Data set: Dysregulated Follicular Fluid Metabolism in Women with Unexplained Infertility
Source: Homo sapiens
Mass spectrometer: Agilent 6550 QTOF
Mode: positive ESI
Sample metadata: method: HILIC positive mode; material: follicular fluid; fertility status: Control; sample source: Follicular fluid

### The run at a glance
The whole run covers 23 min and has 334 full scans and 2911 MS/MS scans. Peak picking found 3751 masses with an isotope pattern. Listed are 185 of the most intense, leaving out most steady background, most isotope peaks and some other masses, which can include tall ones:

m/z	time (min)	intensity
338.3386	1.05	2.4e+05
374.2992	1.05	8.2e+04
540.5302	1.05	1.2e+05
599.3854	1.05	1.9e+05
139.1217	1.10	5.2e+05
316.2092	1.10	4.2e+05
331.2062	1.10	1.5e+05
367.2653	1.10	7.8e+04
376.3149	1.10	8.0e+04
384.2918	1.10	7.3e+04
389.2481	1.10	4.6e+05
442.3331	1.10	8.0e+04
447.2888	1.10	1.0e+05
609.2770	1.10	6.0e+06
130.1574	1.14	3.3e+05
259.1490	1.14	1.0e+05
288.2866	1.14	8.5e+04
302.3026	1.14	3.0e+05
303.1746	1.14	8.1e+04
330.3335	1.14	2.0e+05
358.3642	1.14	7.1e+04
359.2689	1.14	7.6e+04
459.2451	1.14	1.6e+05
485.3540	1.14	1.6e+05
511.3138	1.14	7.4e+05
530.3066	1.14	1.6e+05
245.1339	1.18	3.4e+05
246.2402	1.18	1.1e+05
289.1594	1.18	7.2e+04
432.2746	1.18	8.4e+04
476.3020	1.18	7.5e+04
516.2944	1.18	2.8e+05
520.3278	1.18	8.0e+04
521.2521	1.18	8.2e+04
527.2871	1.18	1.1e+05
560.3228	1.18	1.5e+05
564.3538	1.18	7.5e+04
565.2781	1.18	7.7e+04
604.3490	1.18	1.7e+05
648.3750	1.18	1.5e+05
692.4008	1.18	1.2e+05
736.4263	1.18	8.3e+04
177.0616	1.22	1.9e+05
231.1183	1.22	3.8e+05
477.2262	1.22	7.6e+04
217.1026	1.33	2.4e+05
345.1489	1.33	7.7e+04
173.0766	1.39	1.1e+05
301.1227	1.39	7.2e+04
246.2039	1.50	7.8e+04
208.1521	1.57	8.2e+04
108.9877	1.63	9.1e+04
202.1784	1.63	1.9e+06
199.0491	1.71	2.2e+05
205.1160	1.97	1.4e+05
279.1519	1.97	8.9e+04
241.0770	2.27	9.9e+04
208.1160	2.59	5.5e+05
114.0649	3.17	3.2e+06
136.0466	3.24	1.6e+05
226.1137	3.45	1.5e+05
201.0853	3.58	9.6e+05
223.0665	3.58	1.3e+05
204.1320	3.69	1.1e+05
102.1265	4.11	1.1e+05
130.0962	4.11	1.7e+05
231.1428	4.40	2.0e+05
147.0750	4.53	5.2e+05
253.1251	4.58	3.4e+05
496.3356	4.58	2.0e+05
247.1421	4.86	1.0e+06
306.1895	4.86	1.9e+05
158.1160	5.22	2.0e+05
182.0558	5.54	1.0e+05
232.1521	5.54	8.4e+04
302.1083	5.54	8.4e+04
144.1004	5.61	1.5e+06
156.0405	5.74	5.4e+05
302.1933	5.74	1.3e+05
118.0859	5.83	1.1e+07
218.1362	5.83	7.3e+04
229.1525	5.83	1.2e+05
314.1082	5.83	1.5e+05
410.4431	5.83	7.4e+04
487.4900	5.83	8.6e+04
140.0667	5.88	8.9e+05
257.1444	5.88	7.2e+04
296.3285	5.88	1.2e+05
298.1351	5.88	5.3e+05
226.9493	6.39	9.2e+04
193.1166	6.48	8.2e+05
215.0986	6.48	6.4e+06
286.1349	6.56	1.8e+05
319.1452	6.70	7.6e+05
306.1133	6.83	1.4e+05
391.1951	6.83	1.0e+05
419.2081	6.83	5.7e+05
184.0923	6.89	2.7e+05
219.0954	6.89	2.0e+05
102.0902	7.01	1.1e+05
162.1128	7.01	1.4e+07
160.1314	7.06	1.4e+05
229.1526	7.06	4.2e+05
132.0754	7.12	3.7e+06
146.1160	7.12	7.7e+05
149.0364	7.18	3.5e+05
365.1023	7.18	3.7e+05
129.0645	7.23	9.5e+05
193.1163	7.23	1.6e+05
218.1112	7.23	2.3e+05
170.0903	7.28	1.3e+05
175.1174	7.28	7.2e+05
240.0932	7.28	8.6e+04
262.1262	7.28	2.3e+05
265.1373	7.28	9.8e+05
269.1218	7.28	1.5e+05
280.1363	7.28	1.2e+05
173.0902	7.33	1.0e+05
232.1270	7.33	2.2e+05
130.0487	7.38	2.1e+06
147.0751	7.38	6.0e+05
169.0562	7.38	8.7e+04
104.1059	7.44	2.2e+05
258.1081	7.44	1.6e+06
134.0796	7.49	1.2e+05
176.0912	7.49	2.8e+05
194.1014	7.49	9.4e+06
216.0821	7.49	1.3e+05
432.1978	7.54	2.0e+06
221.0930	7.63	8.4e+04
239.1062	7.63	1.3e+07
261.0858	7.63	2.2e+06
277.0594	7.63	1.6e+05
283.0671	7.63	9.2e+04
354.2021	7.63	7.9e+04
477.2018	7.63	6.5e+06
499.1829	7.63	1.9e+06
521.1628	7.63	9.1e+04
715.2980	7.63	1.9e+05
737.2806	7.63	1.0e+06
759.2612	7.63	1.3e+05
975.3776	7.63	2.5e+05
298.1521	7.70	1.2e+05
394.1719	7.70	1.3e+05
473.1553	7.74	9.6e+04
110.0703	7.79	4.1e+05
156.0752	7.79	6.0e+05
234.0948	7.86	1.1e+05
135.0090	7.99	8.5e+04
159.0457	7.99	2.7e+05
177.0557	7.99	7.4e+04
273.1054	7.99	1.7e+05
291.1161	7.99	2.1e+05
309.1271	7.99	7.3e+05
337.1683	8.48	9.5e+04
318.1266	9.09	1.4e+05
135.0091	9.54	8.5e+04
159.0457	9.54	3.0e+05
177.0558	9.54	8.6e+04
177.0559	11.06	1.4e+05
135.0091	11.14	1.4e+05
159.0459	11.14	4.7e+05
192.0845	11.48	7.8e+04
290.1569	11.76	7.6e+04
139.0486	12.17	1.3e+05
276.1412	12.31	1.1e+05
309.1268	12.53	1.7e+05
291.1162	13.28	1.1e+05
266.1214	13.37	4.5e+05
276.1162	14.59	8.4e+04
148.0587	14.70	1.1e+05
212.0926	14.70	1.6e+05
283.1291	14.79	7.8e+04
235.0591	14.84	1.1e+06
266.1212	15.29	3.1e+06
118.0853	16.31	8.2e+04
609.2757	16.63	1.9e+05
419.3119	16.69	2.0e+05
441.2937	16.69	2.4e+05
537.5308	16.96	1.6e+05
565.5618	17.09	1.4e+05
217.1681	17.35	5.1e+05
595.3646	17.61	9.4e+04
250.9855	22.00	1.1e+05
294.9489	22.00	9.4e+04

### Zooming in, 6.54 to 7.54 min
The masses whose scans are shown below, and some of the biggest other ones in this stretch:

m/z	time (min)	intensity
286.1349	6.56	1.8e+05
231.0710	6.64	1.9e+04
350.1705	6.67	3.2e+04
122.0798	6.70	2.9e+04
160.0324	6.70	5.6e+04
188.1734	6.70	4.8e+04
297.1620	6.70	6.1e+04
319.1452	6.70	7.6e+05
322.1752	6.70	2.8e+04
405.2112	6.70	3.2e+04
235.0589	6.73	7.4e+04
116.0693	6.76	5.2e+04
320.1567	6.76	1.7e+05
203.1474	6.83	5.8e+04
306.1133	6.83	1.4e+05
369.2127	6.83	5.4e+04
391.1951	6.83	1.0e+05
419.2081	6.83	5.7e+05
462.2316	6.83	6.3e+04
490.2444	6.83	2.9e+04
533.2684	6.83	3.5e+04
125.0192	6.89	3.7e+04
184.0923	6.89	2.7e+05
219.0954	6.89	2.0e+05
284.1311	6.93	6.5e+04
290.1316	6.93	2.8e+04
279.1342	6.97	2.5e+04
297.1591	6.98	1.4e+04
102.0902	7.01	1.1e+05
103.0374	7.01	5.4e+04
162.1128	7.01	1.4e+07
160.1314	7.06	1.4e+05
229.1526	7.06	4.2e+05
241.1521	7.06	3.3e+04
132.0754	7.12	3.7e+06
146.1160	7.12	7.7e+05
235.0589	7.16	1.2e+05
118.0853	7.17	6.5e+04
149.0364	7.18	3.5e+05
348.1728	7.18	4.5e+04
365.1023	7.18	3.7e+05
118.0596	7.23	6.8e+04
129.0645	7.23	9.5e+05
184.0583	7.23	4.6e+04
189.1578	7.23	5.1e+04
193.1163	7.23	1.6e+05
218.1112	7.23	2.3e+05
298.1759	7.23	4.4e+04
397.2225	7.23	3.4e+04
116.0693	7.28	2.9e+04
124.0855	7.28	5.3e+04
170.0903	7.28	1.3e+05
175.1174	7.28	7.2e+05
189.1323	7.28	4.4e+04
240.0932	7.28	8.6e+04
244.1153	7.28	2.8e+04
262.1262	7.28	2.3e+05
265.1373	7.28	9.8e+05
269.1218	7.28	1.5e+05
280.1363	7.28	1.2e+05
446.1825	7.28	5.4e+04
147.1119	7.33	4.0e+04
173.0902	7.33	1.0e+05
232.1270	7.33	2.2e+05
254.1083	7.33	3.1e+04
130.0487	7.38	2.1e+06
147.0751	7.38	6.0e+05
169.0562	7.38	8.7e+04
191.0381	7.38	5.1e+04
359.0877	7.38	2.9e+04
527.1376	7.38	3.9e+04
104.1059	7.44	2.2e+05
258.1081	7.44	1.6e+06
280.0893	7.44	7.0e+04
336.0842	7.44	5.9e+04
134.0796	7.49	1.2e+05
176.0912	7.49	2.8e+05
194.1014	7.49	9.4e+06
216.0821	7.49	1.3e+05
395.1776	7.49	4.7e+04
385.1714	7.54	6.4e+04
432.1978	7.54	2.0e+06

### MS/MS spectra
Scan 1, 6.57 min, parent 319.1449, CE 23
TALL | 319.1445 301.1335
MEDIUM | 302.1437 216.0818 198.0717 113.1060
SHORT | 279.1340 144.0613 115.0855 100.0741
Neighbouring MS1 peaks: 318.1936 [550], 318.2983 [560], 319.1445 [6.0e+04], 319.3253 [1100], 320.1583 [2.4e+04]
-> Neutral losses: H2O to 301.1335. Candidate ion formulas, none certain: C17H23N2O2S+, score 0.74; C11H24N2NaO7+, score 0.10. If right, neutral C17H22N2O2S, [M+H]+. Assuming C17H23N2O2S+: assigned ions: 301.1335 C17H21N2OS+, 216.0818 C13H14NS+, 115.0855 C5H11N2O+, 113.1060 C6H13N2+, 100.0741 C5H10NO+. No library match.

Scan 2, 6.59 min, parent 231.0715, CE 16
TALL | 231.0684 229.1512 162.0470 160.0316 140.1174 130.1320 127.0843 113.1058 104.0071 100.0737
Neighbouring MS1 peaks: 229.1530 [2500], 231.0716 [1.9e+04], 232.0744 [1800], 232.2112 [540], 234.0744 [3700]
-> Formula: undetermined. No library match.

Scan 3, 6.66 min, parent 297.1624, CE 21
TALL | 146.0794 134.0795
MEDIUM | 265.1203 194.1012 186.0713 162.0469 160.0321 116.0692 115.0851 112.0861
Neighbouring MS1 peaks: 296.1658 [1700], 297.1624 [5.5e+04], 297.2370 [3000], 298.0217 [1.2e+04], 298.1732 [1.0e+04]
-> Low-mass fragments fit 146.0794 C6H12NO3+, 134.0795 C5H12NO3+, 116.0692 C5H10NO2+, 115.0851 C5H11N2O+. Candidate ion formulas, none certain: C11H25N2O7+, score 0.11. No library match.

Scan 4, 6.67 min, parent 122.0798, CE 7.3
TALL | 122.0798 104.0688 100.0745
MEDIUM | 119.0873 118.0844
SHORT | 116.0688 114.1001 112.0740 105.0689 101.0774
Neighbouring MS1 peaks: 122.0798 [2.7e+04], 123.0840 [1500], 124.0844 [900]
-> Neutral losses: H2O to 104.0688. Low-mass fragments fit 104.0688 C4H10NO2+. Formula: undetermined. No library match.

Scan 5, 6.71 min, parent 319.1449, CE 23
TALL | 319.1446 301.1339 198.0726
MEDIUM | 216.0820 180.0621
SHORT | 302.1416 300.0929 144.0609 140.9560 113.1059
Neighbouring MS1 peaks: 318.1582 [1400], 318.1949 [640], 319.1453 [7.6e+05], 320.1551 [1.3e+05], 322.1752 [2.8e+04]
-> Neutral losses: H2O to 301.1339. Low-mass fragments fit 113.1059 C6H13N2+. Formula: undetermined. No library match.

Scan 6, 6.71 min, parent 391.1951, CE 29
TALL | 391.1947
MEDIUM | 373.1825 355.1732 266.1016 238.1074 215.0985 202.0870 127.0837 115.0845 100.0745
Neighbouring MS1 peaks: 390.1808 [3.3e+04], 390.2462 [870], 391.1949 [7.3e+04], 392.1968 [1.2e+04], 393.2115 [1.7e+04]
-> Neutral losses: 2 H2O to 355.1732. Formula: undetermined. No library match.

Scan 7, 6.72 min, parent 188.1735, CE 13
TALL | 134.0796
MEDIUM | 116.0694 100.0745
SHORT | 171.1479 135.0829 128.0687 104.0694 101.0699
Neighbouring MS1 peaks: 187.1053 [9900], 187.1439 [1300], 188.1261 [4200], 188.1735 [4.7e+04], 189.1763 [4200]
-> Tentative composition C9H22N3O+. This spectrum alone may not be enough to confirm it. Much of the strong signal is not assigned to this ion.

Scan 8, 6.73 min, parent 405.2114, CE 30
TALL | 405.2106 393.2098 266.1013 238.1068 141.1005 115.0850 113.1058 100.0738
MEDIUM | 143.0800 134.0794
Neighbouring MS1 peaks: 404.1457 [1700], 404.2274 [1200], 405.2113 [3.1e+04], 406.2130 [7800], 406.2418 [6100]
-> Low-mass fragments fit 143.0800 C6H11N2O2+, 134.0794 C5H12NO3+, 115.0850 C5H11N2O+, 113.1058 C6H13N2+. Formula: undetermined. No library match.

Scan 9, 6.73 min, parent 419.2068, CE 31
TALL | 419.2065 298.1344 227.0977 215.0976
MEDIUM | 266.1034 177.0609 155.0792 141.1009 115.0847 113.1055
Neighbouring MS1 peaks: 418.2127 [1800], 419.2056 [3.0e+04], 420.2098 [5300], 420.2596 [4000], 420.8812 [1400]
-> Low-mass fragments fit 113.1055 C6H13N2+. Formula: undetermined. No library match.

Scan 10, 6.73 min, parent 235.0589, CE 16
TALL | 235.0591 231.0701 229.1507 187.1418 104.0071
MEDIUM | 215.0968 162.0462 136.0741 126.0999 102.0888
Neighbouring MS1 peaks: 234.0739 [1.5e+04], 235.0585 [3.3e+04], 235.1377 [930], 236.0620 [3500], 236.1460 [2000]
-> Formula: undetermined. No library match.

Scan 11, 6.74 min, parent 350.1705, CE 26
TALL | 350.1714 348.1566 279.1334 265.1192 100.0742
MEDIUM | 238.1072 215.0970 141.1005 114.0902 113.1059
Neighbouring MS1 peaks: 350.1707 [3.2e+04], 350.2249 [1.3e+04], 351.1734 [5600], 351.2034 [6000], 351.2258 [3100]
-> Low-mass fragments fit 113.1059 C6H13N2+. Formula: undetermined. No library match.

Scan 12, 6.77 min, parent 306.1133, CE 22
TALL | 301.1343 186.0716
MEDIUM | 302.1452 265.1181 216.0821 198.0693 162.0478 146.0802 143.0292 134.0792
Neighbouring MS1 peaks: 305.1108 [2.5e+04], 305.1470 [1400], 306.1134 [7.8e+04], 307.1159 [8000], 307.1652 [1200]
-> Tentative composition C10H21NNaO8+. Estimated probability 0.87. Class: Organooxygen compounds.
Peaks:
- 134.0792 = C5H12NO3+
- 146.0802 = C6H12NO3+
- 186.0716 = C6H13NNaO4+
- 216.0821 = C7H15NNaO5+ loss of C3H6O3

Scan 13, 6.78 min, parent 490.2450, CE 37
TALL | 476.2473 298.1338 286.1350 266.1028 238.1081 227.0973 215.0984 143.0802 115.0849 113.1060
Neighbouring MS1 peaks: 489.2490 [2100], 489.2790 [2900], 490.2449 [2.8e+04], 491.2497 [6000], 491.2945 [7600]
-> Low-mass fragments fit 143.0802 C6H11N2O2+, 115.0849 C5H11N2O+, 113.1060 C6H13N2+. Formula: undetermined. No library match.

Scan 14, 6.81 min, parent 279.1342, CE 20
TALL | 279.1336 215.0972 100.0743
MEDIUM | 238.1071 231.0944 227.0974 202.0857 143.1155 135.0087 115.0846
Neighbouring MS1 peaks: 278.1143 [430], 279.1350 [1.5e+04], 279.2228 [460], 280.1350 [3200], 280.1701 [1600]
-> Formula: undetermined. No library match.

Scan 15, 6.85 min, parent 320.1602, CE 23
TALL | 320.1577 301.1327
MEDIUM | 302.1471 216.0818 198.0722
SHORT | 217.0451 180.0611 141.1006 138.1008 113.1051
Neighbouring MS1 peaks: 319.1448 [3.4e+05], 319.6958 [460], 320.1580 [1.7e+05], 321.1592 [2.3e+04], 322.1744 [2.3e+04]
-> Low-mass fragments fit 138.1008 C7H12N3+. Formula: undetermined. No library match.

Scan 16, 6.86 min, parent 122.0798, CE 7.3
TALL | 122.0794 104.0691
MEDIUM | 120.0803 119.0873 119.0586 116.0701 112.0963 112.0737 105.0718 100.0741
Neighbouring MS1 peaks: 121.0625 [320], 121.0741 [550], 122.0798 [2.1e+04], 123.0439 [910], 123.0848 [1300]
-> Neutral losses: H2O to 104.0691. Low-mass fragments fit 104.0691 C4H10NO2+. Formula: undetermined. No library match.

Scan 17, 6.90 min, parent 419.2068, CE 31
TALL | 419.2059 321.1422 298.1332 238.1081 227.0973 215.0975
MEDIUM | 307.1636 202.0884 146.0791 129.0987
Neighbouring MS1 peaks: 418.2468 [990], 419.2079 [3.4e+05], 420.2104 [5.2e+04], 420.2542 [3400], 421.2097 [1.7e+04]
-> Low-mass fragments fit 146.0791 C6H12NO3+. Formula: undetermined. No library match.

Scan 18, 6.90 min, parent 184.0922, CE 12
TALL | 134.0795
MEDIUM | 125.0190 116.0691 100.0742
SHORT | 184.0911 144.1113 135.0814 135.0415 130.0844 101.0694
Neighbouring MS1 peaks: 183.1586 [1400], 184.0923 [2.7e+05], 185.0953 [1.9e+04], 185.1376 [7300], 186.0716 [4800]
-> Tentative composition C7H15NNaO3+. Another ion of the same compound would help confirm this. Estimated probability 0.79.
Peaks:
- 100.0742 = C5H10NO+ loss of C2H5NaO2
- 116.0691 = C5H10NO2+ loss of C2H5NaO
- 125.0190 = C4H6NaO3+ loss of C3H9N
- 130.0844 = C6H12NO2+ loss of CH3NaO
- 134.0795 = C5H12NO3+ loss of C2H3Na
- 184.0911 = C7H15NNaO3+ (precursor)

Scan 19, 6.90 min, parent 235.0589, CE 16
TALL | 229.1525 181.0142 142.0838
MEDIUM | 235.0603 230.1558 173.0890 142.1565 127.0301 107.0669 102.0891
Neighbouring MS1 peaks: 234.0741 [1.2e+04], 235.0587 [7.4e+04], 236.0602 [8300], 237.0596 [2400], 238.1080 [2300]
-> Formula: undetermined. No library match.

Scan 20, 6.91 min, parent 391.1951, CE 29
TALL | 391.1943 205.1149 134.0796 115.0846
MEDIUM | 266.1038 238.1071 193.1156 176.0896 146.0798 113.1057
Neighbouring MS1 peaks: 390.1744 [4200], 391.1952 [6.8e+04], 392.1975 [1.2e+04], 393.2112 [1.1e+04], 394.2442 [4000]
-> Low-mass fragments fit 146.0798 C6H12NO3+, 134.0796 C5H12NO3+, 113.1057 C6H13N2+. Formula: undetermined. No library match.

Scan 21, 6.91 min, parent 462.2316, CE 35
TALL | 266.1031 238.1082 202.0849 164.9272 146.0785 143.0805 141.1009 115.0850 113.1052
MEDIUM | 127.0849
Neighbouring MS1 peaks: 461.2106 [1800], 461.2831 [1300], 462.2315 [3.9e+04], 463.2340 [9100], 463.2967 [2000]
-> Low-mass fragments fit 143.0805 C6H11N2O2+, 115.0850 C5H11N2O+. Formula: undetermined. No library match.

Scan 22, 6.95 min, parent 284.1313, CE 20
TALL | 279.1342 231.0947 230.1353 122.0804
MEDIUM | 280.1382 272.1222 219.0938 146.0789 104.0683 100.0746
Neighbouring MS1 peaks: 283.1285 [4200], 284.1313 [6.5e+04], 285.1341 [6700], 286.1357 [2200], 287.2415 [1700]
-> Neutral losses: C6H10O5 to 122.0804, C6H12O6 to 104.0683. Low-mass fragments fit 122.0804 C4H12NO3+. Formula: undetermined. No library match.

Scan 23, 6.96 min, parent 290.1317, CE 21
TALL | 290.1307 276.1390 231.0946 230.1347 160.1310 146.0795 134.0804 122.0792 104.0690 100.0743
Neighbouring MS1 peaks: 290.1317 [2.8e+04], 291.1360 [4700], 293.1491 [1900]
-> Low-mass fragments fit 146.0795 C6H12NO3+, 134.0804 C5H12NO3+, 104.0690 C4H10NO2+. Formula: undetermined. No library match.

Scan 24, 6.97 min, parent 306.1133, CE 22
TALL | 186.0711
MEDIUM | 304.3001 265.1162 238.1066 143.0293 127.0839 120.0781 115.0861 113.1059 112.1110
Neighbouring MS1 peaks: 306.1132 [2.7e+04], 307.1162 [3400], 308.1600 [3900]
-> Tentative composition C10H21NNaO8+. A better scan would help confirm this. Estimated probability 0.83.
Peaks:
- 112.1110 = C7H14N+
- 120.0781 = C6H11NNa+
- 143.0293 = C4H8NaO4+
- 186.0711 = C6H13NNaO4+

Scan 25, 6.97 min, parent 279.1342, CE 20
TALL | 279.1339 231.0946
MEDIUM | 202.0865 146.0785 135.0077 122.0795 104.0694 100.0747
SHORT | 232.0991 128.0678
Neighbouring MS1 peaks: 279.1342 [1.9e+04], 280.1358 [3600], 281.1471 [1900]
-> Low-mass fragments fit 122.0795 C4H12NO3+, 104.0694 C4H10NO2+. Formula: undetermined. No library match.

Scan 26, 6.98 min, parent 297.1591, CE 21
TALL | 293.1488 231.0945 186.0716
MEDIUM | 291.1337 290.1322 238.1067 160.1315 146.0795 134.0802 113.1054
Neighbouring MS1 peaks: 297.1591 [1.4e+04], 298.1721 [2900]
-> Low-mass fragments fit 146.0795 C6H12NO3+, 134.0802 C5H12NO3+. Formula: undetermined. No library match.

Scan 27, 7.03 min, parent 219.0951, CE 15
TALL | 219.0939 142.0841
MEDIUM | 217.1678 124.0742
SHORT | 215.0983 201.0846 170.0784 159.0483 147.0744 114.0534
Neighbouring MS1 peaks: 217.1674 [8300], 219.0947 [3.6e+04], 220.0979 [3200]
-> Low-mass fragments fit 147.0744 C5H11N2O3+, 114.0534 C5H8NO2+. Formula: undetermined. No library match.

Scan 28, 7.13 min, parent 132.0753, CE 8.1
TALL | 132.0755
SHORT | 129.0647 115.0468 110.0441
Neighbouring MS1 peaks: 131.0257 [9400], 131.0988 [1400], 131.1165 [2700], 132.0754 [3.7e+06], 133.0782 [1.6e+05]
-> Ion formula C4H10N3O2+; adduct and structure open. A better scan would help confirm this.

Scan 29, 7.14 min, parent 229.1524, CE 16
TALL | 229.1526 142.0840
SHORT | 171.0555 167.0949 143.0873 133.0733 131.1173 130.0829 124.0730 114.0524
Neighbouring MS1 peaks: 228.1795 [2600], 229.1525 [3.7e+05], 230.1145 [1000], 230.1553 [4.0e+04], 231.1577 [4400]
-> Ion formula C11H21N2O3+; adduct and structure open. A better scan would help confirm this.

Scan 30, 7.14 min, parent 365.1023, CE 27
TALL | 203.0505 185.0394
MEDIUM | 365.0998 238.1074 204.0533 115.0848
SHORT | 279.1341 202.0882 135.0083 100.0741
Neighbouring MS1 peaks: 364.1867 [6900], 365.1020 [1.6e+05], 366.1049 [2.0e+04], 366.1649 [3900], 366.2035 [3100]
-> Ion formula C12H22NaO11+; adduct and structure open. Estimated probability 0.98.
Peaks:
- 203.0505 = C6H12NaO6+
- 365.0998 = C12H22NaO11+ (precursor)

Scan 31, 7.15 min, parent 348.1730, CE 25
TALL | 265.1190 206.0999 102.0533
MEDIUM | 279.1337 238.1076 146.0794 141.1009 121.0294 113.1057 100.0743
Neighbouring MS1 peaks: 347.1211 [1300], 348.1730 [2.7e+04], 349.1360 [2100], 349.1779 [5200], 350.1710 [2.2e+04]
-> Low-mass fragments fit 146.0794 C6H12NO3+, 113.1057 C6H13N2+, 102.0533 C4H8NO2+. Formula: undetermined. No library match.

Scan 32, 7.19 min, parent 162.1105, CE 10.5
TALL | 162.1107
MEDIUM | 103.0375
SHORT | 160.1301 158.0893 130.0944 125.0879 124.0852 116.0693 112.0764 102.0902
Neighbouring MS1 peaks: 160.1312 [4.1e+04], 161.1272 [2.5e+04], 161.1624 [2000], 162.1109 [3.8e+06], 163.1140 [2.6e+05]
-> Tentatively Carnitine, C[N+](C)(C)CC(O)CC(=O)O (C7H16NO3, [M]+). Estimated probability 0.53.
Possible structures for C7H16NO3 [M]+ (probability):
- Carnitine, C[N+](C)(C)CC(O)CC(=O)O (53%)
- not listed (47%)
Peaks:
- 102.0902 = C5H12NO+ loss of C2H4O2
- 103.0375 = C4H7O3+ loss of C3H9N
- 116.0693 = C5H10NO2+ loss of C2H6O
- 162.1107 = C7H16NO3+ (precursor)

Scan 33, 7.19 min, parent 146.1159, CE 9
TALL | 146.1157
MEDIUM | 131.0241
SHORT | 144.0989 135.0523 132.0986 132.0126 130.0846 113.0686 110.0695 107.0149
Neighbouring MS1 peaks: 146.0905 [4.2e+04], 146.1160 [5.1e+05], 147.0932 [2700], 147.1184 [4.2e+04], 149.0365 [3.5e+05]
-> Tentative composition C7H16NO2+. A better scan would help confirm this.

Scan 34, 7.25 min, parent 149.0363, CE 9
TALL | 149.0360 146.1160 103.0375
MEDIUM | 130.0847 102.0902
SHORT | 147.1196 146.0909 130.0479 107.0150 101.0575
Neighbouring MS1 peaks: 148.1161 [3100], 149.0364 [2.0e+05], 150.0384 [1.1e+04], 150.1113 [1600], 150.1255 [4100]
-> Formula: undetermined. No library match.

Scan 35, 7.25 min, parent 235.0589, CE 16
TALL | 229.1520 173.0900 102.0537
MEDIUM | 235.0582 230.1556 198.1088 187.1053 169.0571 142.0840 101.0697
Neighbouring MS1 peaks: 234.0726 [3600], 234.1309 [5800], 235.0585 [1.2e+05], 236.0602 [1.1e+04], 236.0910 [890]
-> Low-mass fragments fit 173.0900 C7H13N2O3+, 102.0537 C4H8NO2+, 101.0697 C4H9N2O+. Formula: undetermined. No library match.

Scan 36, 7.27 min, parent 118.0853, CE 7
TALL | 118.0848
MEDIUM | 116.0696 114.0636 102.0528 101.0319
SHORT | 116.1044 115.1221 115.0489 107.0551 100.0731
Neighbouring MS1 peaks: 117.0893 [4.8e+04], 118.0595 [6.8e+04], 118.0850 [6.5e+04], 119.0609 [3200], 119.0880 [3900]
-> Ion formula C5H12NO2+; adduct and structure open. The spectrum may be mixed.

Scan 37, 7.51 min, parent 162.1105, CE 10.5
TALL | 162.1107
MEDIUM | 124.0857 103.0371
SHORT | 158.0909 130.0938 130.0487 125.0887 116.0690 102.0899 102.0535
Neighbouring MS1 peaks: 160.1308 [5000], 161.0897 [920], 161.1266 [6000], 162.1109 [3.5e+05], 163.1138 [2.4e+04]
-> Ion formula C7H16NO3+; adduct and structure open. A better scan would help confirm this.

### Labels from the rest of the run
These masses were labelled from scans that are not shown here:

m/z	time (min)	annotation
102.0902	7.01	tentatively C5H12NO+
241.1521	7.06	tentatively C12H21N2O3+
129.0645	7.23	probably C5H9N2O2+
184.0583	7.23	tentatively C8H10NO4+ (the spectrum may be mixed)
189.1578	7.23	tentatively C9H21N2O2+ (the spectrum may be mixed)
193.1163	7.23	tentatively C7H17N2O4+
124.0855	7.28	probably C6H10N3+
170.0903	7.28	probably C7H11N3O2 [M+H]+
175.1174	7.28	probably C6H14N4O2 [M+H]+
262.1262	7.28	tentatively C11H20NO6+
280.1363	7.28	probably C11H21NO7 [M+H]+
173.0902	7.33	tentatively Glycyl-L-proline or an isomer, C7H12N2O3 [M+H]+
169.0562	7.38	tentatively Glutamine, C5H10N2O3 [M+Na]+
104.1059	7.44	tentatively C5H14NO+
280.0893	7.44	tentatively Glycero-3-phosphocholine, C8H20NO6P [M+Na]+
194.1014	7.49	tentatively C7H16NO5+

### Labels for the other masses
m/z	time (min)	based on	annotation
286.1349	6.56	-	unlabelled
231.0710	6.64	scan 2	unlabelled
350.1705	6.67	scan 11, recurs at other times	unlabelled (perhaps background, or a peak's tail)
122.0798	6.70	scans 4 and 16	unlabelled
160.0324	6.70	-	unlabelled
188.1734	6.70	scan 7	tentatively C9H22N3O+ (the spectrum may be mixed)
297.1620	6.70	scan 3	unlabelled
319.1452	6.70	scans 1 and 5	unlabelled
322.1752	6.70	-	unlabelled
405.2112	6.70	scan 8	unlabelled
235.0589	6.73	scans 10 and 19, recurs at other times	unlabelled (perhaps background, or a peak's tail)
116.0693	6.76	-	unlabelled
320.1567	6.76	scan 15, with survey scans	probably an isotope peak of 319.1452
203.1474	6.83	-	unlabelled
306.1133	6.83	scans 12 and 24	tentatively C10H21NNaO8+
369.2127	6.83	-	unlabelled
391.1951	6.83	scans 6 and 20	unlabelled
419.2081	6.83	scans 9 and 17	unlabelled
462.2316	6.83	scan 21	unlabelled
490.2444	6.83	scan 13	unlabelled
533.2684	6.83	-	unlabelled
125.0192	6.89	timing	probably an in-source fragment of the molecule that gives 184.0923 (tentatively C7H15NNaO3+)
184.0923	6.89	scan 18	tentatively C7H15NNaO3+
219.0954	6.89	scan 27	unlabelled
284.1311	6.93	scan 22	unlabelled
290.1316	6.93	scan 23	unlabelled
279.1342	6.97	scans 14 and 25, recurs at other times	unlabelled (perhaps background, or a peak's tail)
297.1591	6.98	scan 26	unlabelled
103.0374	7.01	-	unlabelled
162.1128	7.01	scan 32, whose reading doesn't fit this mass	unlabelled
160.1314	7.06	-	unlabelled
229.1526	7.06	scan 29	probably C11H21N2O3+
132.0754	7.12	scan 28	probably C4H10N3O2+
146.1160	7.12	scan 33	tentatively C7H16NO2+
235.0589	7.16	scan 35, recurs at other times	unlabelled (perhaps background, or a peak's tail)
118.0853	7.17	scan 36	probably C5H12NO2+ (the spectrum may be mixed)
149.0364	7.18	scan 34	unlabelled
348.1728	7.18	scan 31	unlabelled
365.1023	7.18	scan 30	C12H22NaO11+
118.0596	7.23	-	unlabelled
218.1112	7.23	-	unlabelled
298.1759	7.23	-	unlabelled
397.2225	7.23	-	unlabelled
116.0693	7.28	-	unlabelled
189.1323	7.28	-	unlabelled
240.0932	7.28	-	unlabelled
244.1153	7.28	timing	probably [M+H-2H2O]+ of the molecule that gives 280.1363 (C11H21NO7)
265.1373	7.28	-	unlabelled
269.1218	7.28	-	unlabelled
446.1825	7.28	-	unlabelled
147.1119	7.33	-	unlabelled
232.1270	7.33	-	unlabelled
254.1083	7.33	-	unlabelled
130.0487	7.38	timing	probably [M+H-NH3]+ of the molecule that gives 169.0562 (tentatively Glutamine)
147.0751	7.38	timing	probably [M+H]+ of the molecule that gives 169.0562 (tentatively Glutamine)
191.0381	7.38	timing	probably [M+2Na-H]+ of the molecule that gives 169.0562 (tentatively Glutamine)
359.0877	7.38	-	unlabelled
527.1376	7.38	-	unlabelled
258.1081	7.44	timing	probably [M+H]+ of the molecule that gives 280.0893 (tentatively Glycero-3-phosphocholine)
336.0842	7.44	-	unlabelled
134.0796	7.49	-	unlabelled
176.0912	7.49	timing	probably [M+H-H2O]+ of the molecule that gives 194.1014 (tentatively C7H15NO5)
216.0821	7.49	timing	probably [M+Na]+ of the molecule that gives 194.1014 (tentatively C7H15NO5)
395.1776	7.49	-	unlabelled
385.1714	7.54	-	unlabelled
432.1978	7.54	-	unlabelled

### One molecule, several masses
- At 7.28 min, 2 masses probably come from one molecule, C11H21NO7: 280.1363 [M+H]+ and 244.1153 [M+H-2H2O]+.
- At 7.38 min, 4 masses probably come from one molecule, tentatively Glutamine (C5H10N2O3): 169.0562 [M+Na]+, 147.0751 [M+H]+, 191.0381 [M+2Na-H]+ and 130.0487 [M+H-NH3]+.
- At 7.44 min, 2 masses probably come from one molecule, tentatively Glycero-3-phosphocholine (C8H20NO6P): 280.0893 [M+Na]+ and 258.1081 [M+H]+.
- At 7.49 min, 3 masses probably come from one molecule, C7H15NO5: 194.1014 [M+H]+, 216.0821 [M+Na]+ and 176.0912 [M+H-H2O]+.